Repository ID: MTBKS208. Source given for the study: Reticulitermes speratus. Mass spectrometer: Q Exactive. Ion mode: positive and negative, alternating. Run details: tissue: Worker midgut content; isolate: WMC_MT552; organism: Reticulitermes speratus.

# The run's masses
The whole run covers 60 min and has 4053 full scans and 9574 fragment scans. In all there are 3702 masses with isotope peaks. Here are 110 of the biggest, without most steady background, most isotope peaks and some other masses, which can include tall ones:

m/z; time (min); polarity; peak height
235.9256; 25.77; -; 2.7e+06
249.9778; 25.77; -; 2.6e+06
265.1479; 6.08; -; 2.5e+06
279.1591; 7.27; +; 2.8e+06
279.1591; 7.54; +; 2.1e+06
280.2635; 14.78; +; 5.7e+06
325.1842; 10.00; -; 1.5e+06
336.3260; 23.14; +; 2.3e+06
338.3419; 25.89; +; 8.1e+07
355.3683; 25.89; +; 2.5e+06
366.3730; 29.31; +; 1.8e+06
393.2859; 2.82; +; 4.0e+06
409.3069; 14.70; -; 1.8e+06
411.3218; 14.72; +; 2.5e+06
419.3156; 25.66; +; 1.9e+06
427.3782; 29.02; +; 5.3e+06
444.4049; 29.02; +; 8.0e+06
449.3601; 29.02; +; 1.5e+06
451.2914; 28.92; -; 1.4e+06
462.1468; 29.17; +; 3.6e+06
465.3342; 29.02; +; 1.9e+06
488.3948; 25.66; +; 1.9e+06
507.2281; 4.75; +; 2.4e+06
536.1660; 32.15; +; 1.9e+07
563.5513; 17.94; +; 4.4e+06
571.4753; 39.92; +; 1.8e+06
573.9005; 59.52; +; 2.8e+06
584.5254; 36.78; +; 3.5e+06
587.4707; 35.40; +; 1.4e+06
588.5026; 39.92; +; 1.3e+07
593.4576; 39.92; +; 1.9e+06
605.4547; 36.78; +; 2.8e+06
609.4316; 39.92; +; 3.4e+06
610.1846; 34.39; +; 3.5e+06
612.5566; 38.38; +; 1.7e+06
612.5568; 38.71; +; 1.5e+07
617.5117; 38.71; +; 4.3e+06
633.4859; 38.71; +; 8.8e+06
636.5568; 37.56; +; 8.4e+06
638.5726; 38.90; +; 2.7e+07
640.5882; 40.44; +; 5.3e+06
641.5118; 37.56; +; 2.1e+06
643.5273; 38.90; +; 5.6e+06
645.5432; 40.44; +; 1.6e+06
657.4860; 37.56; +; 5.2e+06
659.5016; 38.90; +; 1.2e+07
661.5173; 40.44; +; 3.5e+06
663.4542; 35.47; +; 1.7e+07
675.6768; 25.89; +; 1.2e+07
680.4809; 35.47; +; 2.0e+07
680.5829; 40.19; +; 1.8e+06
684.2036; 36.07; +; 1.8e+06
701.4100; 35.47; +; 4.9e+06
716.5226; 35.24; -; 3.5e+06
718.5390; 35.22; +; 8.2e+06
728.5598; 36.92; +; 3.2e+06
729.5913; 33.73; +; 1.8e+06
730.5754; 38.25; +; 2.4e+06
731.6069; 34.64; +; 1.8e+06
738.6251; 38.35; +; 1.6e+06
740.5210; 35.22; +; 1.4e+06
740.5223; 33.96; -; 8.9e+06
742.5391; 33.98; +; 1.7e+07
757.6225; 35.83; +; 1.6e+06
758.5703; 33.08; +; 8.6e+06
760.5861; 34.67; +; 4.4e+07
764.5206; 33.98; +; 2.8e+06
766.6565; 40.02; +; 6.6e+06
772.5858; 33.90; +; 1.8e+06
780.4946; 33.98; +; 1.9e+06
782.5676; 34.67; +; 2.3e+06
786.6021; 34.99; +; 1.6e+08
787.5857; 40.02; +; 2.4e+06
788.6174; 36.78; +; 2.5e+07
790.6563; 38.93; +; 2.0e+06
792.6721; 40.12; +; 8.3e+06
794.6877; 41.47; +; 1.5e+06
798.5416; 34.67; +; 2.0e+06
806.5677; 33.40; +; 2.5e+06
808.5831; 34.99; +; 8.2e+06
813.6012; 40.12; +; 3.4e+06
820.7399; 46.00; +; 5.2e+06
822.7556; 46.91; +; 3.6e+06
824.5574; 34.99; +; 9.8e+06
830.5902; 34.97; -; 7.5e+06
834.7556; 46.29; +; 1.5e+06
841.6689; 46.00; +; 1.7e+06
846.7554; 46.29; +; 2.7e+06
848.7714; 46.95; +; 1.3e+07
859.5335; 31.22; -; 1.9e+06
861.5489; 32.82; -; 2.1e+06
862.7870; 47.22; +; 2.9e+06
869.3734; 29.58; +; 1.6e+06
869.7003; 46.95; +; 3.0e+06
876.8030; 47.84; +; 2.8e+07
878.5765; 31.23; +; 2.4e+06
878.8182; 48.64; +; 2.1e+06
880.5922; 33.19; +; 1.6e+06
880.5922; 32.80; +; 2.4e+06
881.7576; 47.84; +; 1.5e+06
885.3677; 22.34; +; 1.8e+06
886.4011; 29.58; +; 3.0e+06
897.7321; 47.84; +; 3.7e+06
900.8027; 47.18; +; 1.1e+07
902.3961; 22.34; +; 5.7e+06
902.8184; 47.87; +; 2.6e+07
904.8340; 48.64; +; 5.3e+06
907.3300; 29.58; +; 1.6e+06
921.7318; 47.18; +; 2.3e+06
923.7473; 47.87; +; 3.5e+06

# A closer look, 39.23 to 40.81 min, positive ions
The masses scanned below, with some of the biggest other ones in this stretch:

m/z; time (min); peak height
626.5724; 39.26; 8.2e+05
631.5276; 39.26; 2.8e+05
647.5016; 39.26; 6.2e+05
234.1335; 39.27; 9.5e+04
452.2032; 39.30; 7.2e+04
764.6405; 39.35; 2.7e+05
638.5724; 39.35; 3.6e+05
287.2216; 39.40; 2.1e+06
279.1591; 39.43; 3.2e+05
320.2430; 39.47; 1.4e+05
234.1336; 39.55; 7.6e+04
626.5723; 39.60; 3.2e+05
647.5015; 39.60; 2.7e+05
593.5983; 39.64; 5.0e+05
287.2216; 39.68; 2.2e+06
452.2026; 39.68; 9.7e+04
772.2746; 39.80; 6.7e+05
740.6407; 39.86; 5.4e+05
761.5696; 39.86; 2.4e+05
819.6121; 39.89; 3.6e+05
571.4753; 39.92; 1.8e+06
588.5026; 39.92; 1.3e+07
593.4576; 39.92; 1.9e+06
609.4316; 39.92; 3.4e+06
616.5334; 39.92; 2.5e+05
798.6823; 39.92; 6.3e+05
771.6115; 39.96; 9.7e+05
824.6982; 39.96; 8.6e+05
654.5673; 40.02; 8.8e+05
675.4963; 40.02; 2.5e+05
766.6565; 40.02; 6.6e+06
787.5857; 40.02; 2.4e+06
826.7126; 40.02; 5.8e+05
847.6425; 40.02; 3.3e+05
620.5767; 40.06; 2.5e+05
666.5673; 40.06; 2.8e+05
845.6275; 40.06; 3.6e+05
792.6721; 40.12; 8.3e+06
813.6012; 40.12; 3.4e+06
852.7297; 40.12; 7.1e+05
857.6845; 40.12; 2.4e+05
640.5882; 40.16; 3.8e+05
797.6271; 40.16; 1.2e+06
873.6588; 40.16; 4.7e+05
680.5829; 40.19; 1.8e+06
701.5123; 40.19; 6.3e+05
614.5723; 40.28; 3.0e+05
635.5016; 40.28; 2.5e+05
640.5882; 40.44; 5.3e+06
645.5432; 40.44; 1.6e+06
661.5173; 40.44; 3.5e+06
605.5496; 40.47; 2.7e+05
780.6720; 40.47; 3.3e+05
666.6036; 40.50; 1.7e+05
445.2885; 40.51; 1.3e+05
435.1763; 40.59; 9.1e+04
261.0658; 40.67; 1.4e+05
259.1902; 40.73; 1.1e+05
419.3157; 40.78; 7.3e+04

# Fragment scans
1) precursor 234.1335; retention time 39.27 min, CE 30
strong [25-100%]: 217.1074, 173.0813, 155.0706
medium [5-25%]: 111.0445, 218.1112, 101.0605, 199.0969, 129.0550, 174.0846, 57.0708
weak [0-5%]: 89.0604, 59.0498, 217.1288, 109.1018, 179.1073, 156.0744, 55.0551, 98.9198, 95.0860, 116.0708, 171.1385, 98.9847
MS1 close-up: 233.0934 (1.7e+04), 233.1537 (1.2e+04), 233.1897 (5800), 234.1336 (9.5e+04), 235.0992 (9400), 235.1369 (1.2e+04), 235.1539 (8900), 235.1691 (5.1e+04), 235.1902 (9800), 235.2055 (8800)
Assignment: The ion is C10H20NO5+. (p = 1.00).
Annotated peaks: 217.1074 C10H17O5+ loss of NH3; 199.0969 C10H15O4+ loss of H2O + NH3; 173.0813 C8H13O4+ loss of C2H7NO; 155.0706 C8H11O3+; 129.0550 C6H9O3+ loss of C4H11NO2; 111.0445 C6H7O2+; 101.0605 C5H9O2+ loss of C5H11NO3; 57.0708 C4H9+ loss of C6H11NO5

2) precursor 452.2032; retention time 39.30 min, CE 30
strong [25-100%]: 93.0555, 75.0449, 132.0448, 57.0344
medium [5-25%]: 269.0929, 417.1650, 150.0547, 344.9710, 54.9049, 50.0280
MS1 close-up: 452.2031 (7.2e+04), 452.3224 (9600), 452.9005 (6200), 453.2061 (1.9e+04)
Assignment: Likely formula C21H26N2O8 ([M+NH4]+, ion C21H30N3O8+). (p = 0.93). Likely class: Benzene and substituted derivatives.
Annotated peaks: 150.0547 C8H8NO2+; 132.0448 C8H6NO+; 93.0555 C3H9O3+; 75.0449 C3H7O2+; 57.0344 C3H5O+
Possible structures for C21H26N2O8 [M+NH4]+ (probability): O=C(Nc1ccc(Cc2ccc(NC(=O)OCC(O)CO)cc2)cc1)OCC(O)CO (in silico): 21%; O=C(Nc1ccc(Cc2ccc(NC(=O)OC(CO)CO)cc2)cc1)OC(CO)CO: 6%; other: 73%

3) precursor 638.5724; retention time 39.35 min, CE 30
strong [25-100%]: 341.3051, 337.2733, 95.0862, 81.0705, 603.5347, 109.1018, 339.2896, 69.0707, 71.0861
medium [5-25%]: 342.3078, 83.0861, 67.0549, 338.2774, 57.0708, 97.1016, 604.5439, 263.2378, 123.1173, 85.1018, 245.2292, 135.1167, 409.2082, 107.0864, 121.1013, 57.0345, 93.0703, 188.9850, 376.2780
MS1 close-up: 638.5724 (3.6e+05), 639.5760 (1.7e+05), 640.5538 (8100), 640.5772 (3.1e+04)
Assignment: Fragments are those of a diacylglycerol. Mass fits DG 36:2, C39H72O5, as [M+NH4]+.
Annotated peaks: 604.5439 C39H72O4+•; 603.5347 C39H71O4+ loss of H2O + NH3; 341.3051 C21H41O3+; 339.2896 C21H39O3+; 263.2378 C18H31O+; 135.1167 C10H15+; 123.1173 C9H15+; 121.1013 C9H13+; 109.1018 C8H13+; 107.0864 C8H11+; 97.1016 C7H13+; 95.0862 C7H11+; 93.0703 C7H9+; 85.1018 C6H13+; 83.0861 C6H11+; 81.0705 C6H9+; 71.0861 C5H11+; 69.0707 C5H9+; 67.0549 C5H7+; 57.0708 C4H9+; 57.0345 C3H5O+

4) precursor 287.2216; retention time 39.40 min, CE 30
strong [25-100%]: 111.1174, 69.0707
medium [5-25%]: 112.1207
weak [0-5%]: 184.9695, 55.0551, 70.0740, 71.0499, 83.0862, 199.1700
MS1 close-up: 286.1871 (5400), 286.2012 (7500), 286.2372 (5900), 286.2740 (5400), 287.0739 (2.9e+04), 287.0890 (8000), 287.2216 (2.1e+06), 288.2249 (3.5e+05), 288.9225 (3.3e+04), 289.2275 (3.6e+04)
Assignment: Level 2: 2,2,4-Trimethyl-1,3-pentadienol diisobutyrate | C16H30O4 | [M+H]+ | CC(C)(COC(=O)C(C)C)C(OC(=O)C(C)C)C(C)C.
Annotated peaks: 111.1174 C8H15+ loss of C8H16O4; 71.0499 C4H7O+; 69.0707 C5H9+; 55.0551 C4H7+

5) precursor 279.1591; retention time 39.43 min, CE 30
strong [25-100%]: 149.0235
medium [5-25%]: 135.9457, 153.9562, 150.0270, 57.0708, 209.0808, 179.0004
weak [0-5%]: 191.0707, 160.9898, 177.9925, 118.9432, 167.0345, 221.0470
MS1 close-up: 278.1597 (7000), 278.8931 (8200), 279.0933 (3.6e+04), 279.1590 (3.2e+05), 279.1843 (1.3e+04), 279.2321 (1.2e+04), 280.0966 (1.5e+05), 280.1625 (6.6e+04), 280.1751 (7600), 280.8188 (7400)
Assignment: Likely formula C16H22O4 ([M+H]+, ion C16H23O4+). (p = 1.00). Likely class: Benzene and substituted derivatives.
Annotated peaks: 209.0808 C11H13O4+ loss of C5H10; 191.0707 C11H11O3+ loss of C5H12O; 149.0235 C8H5O3+ loss of C8H18O; 57.0708 C4H9+

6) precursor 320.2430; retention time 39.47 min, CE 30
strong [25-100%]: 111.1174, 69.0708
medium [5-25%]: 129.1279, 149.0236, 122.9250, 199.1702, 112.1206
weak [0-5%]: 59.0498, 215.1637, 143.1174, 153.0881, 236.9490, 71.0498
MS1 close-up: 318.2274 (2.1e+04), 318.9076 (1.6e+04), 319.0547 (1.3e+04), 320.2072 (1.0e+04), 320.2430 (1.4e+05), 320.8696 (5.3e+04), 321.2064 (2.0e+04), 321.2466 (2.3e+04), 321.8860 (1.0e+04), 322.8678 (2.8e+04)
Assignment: Likely formula C16H30O5 ([M+NH4]+, ion C16H34NO5+). (p = 0.95).
Annotated peaks: 199.1702 C12H23O2+ loss of C4H11NO3; 129.1279 C8H17O+ loss of C8H17NO4; 111.1174 C8H15+; 69.0708 C5H9+

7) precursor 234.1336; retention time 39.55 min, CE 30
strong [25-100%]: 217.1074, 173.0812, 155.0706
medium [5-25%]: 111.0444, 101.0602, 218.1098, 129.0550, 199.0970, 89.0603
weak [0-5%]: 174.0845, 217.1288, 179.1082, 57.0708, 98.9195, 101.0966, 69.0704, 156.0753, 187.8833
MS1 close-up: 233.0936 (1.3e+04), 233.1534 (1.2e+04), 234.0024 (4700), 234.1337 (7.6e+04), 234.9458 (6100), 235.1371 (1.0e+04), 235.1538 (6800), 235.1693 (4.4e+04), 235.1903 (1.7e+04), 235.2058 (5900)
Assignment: The ion is C10H20NO5+. (p = 1.00).
Annotated peaks: 217.1074 C10H17O5+ loss of NH3; 199.0970 C10H15O4+ loss of H2O + NH3; 173.0812 C8H13O4+ loss of C2H7NO; 155.0706 C8H11O3+; 129.0550 C6H9O3+ loss of C4H11NO2; 111.0444 C6H7O2+; 101.0602 C5H9O2+ loss of C5H11NO3; 89.0603 C4H9O2+ loss of C6H11NO3

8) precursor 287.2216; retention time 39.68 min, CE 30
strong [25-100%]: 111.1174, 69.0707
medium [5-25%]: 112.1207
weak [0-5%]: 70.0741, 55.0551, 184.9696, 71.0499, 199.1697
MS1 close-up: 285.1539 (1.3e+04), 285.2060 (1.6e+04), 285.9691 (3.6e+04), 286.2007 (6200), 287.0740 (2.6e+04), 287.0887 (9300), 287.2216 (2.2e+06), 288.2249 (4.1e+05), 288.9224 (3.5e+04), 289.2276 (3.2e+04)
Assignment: [M+H]+, C16H30O4, CC(C)C(=O)OCC(C)(C)C(OC(=O)C(C)C)C(C)C, 2,2,4-Trimethyl-1,3-pentadienol diisobutyrate [level 2].
Annotated peaks: 111.1174 C8H15+ loss of C8H16O4; 71.0499 C4H7O+; 69.0707 C5H9+; 55.0551 C4H7+

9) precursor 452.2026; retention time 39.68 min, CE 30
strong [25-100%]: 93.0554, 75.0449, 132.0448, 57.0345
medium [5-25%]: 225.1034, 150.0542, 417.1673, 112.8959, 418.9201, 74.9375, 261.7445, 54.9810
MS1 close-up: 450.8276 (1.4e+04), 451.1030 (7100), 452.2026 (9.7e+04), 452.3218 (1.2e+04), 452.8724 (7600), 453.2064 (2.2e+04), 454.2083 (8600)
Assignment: Likely formula C21H26N2O8 ([M+NH4]+, ion C21H30N3O8+). (p = 0.92).
Annotated peaks: 417.1673 C21H25N2O7+ loss of H2O + NH3; 225.1034 C14H13N2O+; 132.0448 C8H6NO+; 93.0554 C3H9O3+; 75.0449 C3H7O2+; 57.0345 C3H5O+
Possible structures for C21H26N2O8 [M+NH4]+ (probability): O=C(Nc1ccc(Cc2ccc(NC(=O)OCC(O)CO)cc2)cc1)OCC(O)CO (in silico): 21%; O=C(Nc1ccc(Cc2ccc(NC(=O)OC(CO)CO)cc2)cc1)OC(CO)CO: 6%; other: 73%

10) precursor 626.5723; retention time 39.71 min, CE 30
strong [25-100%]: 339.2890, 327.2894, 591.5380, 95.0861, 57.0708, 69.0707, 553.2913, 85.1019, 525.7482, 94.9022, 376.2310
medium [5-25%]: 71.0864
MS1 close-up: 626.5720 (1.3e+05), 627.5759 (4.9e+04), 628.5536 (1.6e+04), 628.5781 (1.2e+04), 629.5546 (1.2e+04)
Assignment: [M+NH4]+ of DG 17:0_18:1, C38H72O5 (rule-based lipid annotation).
Annotated peaks: 591.5380 C38H71O4+ loss of H2O + NH3; 327.2894 C20H39O3+; 95.0861 C7H11+; 85.1019 C6H13+; 71.0864 C5H11+; 69.0707 C5H9+; 57.0708 C4H9+

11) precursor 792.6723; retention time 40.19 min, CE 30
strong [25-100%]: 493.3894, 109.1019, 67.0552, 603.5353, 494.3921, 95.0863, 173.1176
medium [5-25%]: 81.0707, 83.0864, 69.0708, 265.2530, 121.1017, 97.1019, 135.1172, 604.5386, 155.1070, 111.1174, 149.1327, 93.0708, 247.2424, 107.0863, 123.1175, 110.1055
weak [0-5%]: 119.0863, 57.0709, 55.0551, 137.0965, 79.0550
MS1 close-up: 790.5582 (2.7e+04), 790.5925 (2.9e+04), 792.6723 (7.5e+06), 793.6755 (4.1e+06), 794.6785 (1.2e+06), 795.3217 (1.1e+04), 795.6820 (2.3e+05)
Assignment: Best ion formula, uncertain: C48H90NO7+.
Annotated peaks: 603.5353 C39H71O4+ loss of C9H19NO3; 493.3894 C30H53O5+; 265.2530 C18H33O+; 247.2424 C18H31+; 173.1176 C9H17O3+; 155.1070 C9H15O2+; 149.1327 C11H17+; 137.0965 C9H13O+; 135.1172 C10H15+; 123.1175 C9H15+; 121.1017 C9H13+; 119.0863 C9H11+; 111.1174 C8H15+; 109.1019 C8H13+; 107.0863 C8H11+; 97.1019 C7H13+; 95.0863 C7H11+; 93.0708 C7H9+; 83.0864 C6H11+; 81.0707 C6H9+; 79.0550 C6H7+; 69.0708 C5H9+; 67.0552 C5H7+; 57.0709 C4H9+; 55.0551 C4H7+

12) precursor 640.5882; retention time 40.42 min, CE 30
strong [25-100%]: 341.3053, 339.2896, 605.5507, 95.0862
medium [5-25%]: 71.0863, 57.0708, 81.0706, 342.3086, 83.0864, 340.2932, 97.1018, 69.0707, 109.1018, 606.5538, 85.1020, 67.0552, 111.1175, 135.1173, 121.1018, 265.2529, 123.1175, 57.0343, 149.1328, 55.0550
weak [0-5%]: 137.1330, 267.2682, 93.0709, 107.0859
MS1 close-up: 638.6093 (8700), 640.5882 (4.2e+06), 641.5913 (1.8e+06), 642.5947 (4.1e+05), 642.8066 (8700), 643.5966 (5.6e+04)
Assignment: Fragments are those of a diacylglycerol. Mass fits DG 18:0_18:1, C39H74O5, as [M+NH4]+.
Annotated peaks: 605.5507 C39H73O4+ loss of H2O + NH3; 341.3053 C21H41O3+; 339.2896 C21H39O3+; 265.2529 C18H33O+; 149.1328 C11H17+; 137.1330 C10H17+; 135.1173 C10H15+; 123.1175 C9H15+; 121.1018 C9H13+; 111.1175 C8H15+; 109.1018 C8H13+; 97.1018 C7H13+; 95.0862 C7H11+; 85.1020 C6H13+; 83.0864 C6H11+; 81.0706 C6H9+; 71.0863 C5H11+; 69.0707 C5H9+; 67.0552 C5H7+; 57.0708 C4H9+; 57.0343 C3H5O+; 55.0550 C4H7+

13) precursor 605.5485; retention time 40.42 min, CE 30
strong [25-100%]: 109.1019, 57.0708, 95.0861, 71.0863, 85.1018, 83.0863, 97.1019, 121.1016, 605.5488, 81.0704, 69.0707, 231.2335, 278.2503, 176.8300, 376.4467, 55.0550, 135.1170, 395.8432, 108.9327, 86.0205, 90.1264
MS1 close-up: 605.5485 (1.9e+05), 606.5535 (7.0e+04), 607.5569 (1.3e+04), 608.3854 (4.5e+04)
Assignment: Appears at about the same time as scan 12, and together they fit one molecule, C39H74O5, as [M+NH4]+ there and [M+H-H2O]+ here. The ion is then C39H73O4+.
Annotated peaks: 605.5488 precursor; 231.2335 C14H31O2+; 135.1170 C10H15+; 121.1016 C9H13+; 109.1019 C8H13+; 97.1019 C7H13+; 95.0861 C7H11+; 85.1018 C6H13+; 83.0863 C6H11+; 81.0704 C6H9+; 71.0863 C5H11+; 69.0707 C5H9+; 57.0708 C4H9+; 55.0550 C4H7+

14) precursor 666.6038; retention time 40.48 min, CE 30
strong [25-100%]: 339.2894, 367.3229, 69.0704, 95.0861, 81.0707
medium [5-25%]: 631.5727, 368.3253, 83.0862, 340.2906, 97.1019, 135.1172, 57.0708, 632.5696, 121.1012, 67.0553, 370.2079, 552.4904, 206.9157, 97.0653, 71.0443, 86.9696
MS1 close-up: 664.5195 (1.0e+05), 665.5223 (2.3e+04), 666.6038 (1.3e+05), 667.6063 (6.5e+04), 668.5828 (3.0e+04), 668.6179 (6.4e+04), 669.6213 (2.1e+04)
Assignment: Likely formula C41H76O5 ([M+NH4]+, ion C41H80NO5+). (p = 0.94).
Annotated peaks: 552.4904 C38H64O2+•; 339.2894 C21H39O3+; 135.1172 C10H15+; 121.1012 C9H13+; 97.1019 C7H13+; 97.0653 C6H9O+; 95.0861 C7H11+; 83.0862 C6H11+; 81.0707 C6H9+; 69.0704 C5H9+; 67.0553 C5H7+; 57.0708 C4H9+

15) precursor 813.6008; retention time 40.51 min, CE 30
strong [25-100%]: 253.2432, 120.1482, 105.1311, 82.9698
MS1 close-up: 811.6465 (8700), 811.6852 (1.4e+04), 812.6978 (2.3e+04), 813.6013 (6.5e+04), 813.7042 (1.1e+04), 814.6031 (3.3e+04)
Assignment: This mass peaks at the same time as that of scan 11, and together they fit one molecule, C48H86O7, as [M+NH4]+ there and [M+K]+ here. The ion is then C48H86KO7+.

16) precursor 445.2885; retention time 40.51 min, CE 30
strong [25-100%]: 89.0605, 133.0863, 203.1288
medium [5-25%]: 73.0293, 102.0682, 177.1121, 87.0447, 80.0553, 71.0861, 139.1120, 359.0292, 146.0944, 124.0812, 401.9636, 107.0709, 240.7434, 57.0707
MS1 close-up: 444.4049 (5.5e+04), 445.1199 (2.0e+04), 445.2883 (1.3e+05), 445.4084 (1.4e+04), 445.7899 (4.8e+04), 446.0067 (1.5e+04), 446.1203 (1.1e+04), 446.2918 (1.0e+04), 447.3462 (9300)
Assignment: No formula scored well. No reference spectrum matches.

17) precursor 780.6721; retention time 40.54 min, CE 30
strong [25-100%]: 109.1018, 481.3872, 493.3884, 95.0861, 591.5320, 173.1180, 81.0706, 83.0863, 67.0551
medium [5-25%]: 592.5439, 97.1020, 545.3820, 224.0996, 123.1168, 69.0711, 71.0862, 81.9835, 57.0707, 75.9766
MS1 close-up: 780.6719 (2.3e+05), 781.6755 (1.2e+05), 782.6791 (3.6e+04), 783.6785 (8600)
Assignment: Best ion formula, uncertain: C47H90NO7+.
Annotated peaks: 173.1180 C9H17O3+; 123.1168 C9H15+; 109.1018 C8H13+; 97.1020 C7H13+; 95.0861 C7H11+; 83.0863 C6H11+; 81.0706 C6H9+; 71.0862 C5H11+; 67.0551 C5H7+; 57.0707 C4H9+

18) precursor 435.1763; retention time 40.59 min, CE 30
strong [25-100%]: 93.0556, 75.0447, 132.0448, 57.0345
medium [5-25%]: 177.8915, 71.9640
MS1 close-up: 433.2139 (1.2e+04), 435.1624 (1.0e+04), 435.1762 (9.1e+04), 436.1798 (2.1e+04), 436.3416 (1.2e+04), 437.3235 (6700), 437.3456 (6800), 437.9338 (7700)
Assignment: Best ion formula, uncertain: C21H27N2O8+. (p = 0.63).
Annotated peaks: 132.0448 C8H6NO+; 93.0556 C3H9O3+; 75.0447 C3H7O2+; 57.0345 C3H5O+
Possible structures for C21H26N2O8 [M+H]+ (probability): O=C(Nc1ccc(Cc2ccc(NC(=O)OCC(O)CO)cc2)cc1)OCC(O)CO (in silico): 18%; other: 82%

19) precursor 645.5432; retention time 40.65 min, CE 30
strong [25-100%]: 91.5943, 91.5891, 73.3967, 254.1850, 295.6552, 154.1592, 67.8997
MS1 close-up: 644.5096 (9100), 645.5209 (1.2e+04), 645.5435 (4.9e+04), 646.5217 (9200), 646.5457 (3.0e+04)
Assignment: This mass peaks at the same time as that of scan 12, and the two masses fit one molecule, C39H74O5, as [M+NH4]+ there and [M+Na]+ here. That would make the ion C39H74NaO5+.

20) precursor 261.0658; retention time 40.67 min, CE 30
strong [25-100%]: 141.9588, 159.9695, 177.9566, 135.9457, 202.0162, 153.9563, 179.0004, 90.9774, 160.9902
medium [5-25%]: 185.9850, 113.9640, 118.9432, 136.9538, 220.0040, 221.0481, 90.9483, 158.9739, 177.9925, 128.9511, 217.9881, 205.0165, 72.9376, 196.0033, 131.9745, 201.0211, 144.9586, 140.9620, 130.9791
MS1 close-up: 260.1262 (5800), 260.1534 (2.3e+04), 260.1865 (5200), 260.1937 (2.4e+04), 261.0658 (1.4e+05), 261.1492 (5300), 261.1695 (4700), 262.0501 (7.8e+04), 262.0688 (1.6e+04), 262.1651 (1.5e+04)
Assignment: Reads as iron adduct ion (FeC9H19NO4+). (p = 0.83)

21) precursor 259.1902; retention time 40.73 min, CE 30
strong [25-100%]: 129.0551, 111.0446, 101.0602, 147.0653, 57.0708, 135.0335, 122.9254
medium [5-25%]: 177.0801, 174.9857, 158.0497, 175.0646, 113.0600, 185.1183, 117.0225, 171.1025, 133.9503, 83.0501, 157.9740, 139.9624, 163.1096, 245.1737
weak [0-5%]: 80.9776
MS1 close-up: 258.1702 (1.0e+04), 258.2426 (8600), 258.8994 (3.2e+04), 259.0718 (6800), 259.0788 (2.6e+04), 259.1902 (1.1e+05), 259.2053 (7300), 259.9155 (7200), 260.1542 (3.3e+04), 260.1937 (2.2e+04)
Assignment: [M+H]+ of C14H26O4; best candidate, uncertain: dibutyladipate, CCCCOC(=O)CCCCC(=O)OCCCC. (p = 0.54). Likely class: Fatty Acyls.
Annotated peaks: 185.1183 C10H17O3+ loss of C4H10O; 171.1025 C9H15O3+ loss of C5H12O; 147.0653 C6H11O4+ loss of C8H16; 129.0551 C6H9O3+ loss of C8H18O; 113.0600 C6H9O2+ loss of C8H18O2; 111.0446 C6H7O2+; 101.0602 C5H9O2+ loss of C9H18O2; 83.0501 C5H7O+ loss of C9H20O3; 57.0708 C4H9+
Possible structures for C14H26O4 [M+H]+ (probability): dibutyladipate, CCCCOC(=O)CCCCC(=O)OCCCC: 54%; Diisobutyl adipate, CC(C)COC(=O)CCCCC(=O)OCC(C)C: 19%; other: 27%

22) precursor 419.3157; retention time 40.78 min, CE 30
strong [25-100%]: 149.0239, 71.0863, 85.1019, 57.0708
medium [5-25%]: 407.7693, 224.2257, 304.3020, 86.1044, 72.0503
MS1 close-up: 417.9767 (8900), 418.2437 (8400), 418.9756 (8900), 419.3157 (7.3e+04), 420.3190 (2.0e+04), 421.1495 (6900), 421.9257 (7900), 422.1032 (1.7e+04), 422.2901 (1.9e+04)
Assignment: Likely formula C26H42O4 ([M+H]+, ion C26H43O4+). (p = 0.96). Likely class: Benzene and substituted derivatives.
Annotated peaks: 149.0239 C8H5O3+; 85.1019 C6H13+; 71.0863 C5H11+; 57.0708 C4H9+

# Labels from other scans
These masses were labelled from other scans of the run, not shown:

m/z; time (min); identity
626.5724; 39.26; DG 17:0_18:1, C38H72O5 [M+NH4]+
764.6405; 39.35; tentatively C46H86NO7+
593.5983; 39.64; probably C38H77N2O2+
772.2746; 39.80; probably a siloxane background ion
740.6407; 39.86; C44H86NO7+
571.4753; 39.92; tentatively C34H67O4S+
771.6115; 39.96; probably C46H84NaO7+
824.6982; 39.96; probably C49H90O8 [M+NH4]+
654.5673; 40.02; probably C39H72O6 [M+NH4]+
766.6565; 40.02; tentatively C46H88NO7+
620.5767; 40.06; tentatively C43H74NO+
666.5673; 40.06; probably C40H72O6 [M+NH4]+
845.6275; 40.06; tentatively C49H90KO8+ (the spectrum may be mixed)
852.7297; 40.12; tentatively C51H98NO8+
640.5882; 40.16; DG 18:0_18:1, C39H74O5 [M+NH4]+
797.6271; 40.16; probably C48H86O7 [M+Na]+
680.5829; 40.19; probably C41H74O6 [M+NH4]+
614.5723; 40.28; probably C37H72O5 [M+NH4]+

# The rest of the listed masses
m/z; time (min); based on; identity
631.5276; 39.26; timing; probably [M+Na]+ of the molecule that gives 626.5724 (DG 17:0_18:1)
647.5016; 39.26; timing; probably [M+K]+ of the molecule that gives 626.5724 (DG 17:0_18:1)
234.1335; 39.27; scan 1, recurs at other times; C10H20NO5+ (perhaps background, or a peak's tail)
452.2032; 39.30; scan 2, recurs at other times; probably C21H26N2O8 [M+NH4]+ (perhaps background, or a peak's tail)
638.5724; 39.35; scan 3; DG 36:2, C39H72O5 [M+NH4]+
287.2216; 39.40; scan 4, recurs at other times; putatively 2,2,4-Trimethyl-1,3-pentadienol diisobutyrate, C16H30O4 [M+H]+, usually a lab contaminant (perhaps background, or a peak's tail)
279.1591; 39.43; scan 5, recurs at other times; probably C16H22O4 [M+H]+ (perhaps background, or a peak's tail)
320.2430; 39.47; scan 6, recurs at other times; probably C16H30O5 [M+NH4]+ (perhaps background, or a peak's tail)
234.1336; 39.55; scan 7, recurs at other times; C10H20NO5+ (perhaps background, or a peak's tail)
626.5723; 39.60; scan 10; DG 17:0_18:1, C38H72O5 [M+NH4]+
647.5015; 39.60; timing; probably [M+K]+ of the molecule that gives 626.5723 (DG 17:0_18:1)
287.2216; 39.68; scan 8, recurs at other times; putatively 2,2,4-Trimethyl-1,3-pentadienol diisobutyrate, C16H30O4 [M+H]+, usually a lab contaminant (perhaps background, or a peak's tail)
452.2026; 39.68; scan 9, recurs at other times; probably C21H26N2O8 [M+NH4]+ (perhaps background, or a peak's tail)
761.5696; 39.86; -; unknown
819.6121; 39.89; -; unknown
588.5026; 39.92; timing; probably [M+NH4]+ of the molecule that gives 571.4753 (tentatively C34H66O4S)
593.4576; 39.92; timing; probably [M+Na]+ of the molecule that gives 571.4753 (tentatively C34H66O4S)
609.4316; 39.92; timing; probably [M+K]+ of the molecule that gives 571.4753 (tentatively C34H66O4S)
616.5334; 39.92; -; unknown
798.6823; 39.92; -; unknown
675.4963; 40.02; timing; probably [M+K]+ of the molecule that gives 654.5673 (C39H72O6)
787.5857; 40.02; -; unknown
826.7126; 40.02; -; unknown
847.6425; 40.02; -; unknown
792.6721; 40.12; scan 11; tentatively C48H90NO7+
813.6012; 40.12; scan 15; tentatively C48H86KO7+ (the spectrum may be mixed)
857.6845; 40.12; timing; probably [M+Na]+ of the molecule that gives 852.7297 (tentatively C51H94O8)
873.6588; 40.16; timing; probably [M+K]+ of the molecule that gives 852.7297 (tentatively C51H94O8)
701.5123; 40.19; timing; probably [M+K]+ of the molecule that gives 680.5829 (C41H74O6)
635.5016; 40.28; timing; probably [M+K]+ of the molecule that gives 614.5723 (C37H72O5)
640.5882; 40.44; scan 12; DG 18:0_18:1, C39H74O5 [M+NH4]+
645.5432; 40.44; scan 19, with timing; probably [M+Na]+ of the molecule that gives 640.5882 (DG 18:0_18:1)
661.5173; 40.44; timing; probably [M+K]+ of the molecule that gives 640.5882 (DG 18:0_18:1)
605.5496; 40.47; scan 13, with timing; probably [M+H-H2O]+ of the molecule that gives 640.5882 (DG 18:0_18:1)
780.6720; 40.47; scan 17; tentatively C47H90NO7+
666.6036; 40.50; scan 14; probably C41H76O5 [M+NH4]+
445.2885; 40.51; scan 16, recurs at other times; unknown (perhaps background, or a peak's tail)
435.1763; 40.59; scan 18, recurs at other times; tentatively C21H27N2O8+ (perhaps background, or a peak's tail)
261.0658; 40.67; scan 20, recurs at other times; probably an iron adduct ion (perhaps background, or a peak's tail)
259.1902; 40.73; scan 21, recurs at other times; tentatively dibutyladipate, C14H26O4 [M+H]+, usually a lab contaminant (perhaps background, or a peak's tail)
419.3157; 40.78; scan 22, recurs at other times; probably C26H42O4 [M+H]+ (perhaps background, or a peak's tail)

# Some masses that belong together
- At 39.26 min, 3 masses probably come from one molecule, DG 17:0_18:1 (C38H72O5): 626.5724 [M+NH4]+, 631.5276 [M+Na]+ and 647.5016 [M+K]+.
- At 39.60 min, 2 masses probably come from one molecule, DG 17:0_18:1 (C38H72O5): 626.5723 [M+NH4]+ and 647.5015 [M+K]+.
- At 39.92 min, 4 masses probably come from one molecule, C34H66O4S: 571.4753 [M+H]+, 593.4576 [M+Na]+, 588.5026 [M+NH4]+ and 609.4316 [M+K]+.
- At 40.02 min, 2 masses probably come from one molecule, C39H72O6: 654.5673 [M+NH4]+ and 675.4963 [M+K]+.
- At 40.12 min, 3 masses probably come from one molecule, C51H94O8: 852.7297 [M+NH4]+, 857.6845 [M+Na]+ and 873.6588 [M+K]+.
- At 40.19 min, 2 masses probably come from one molecule, C41H74O6: 680.5829 [M+NH4]+ and 701.5123 [M+K]+.
- At 40.28 min, 2 masses probably come from one molecule, C37H72O5: 614.5723 [M+NH4]+ and 635.5016 [M+K]+.
- At 40.44 min, 4 masses probably come from one molecule, DG 18:0_18:1 (C39H74O5): 640.5882 [M+NH4]+, 645.5432 [M+Na]+, 661.5173 [M+K]+ and 605.5496 [M+H-H2O]+.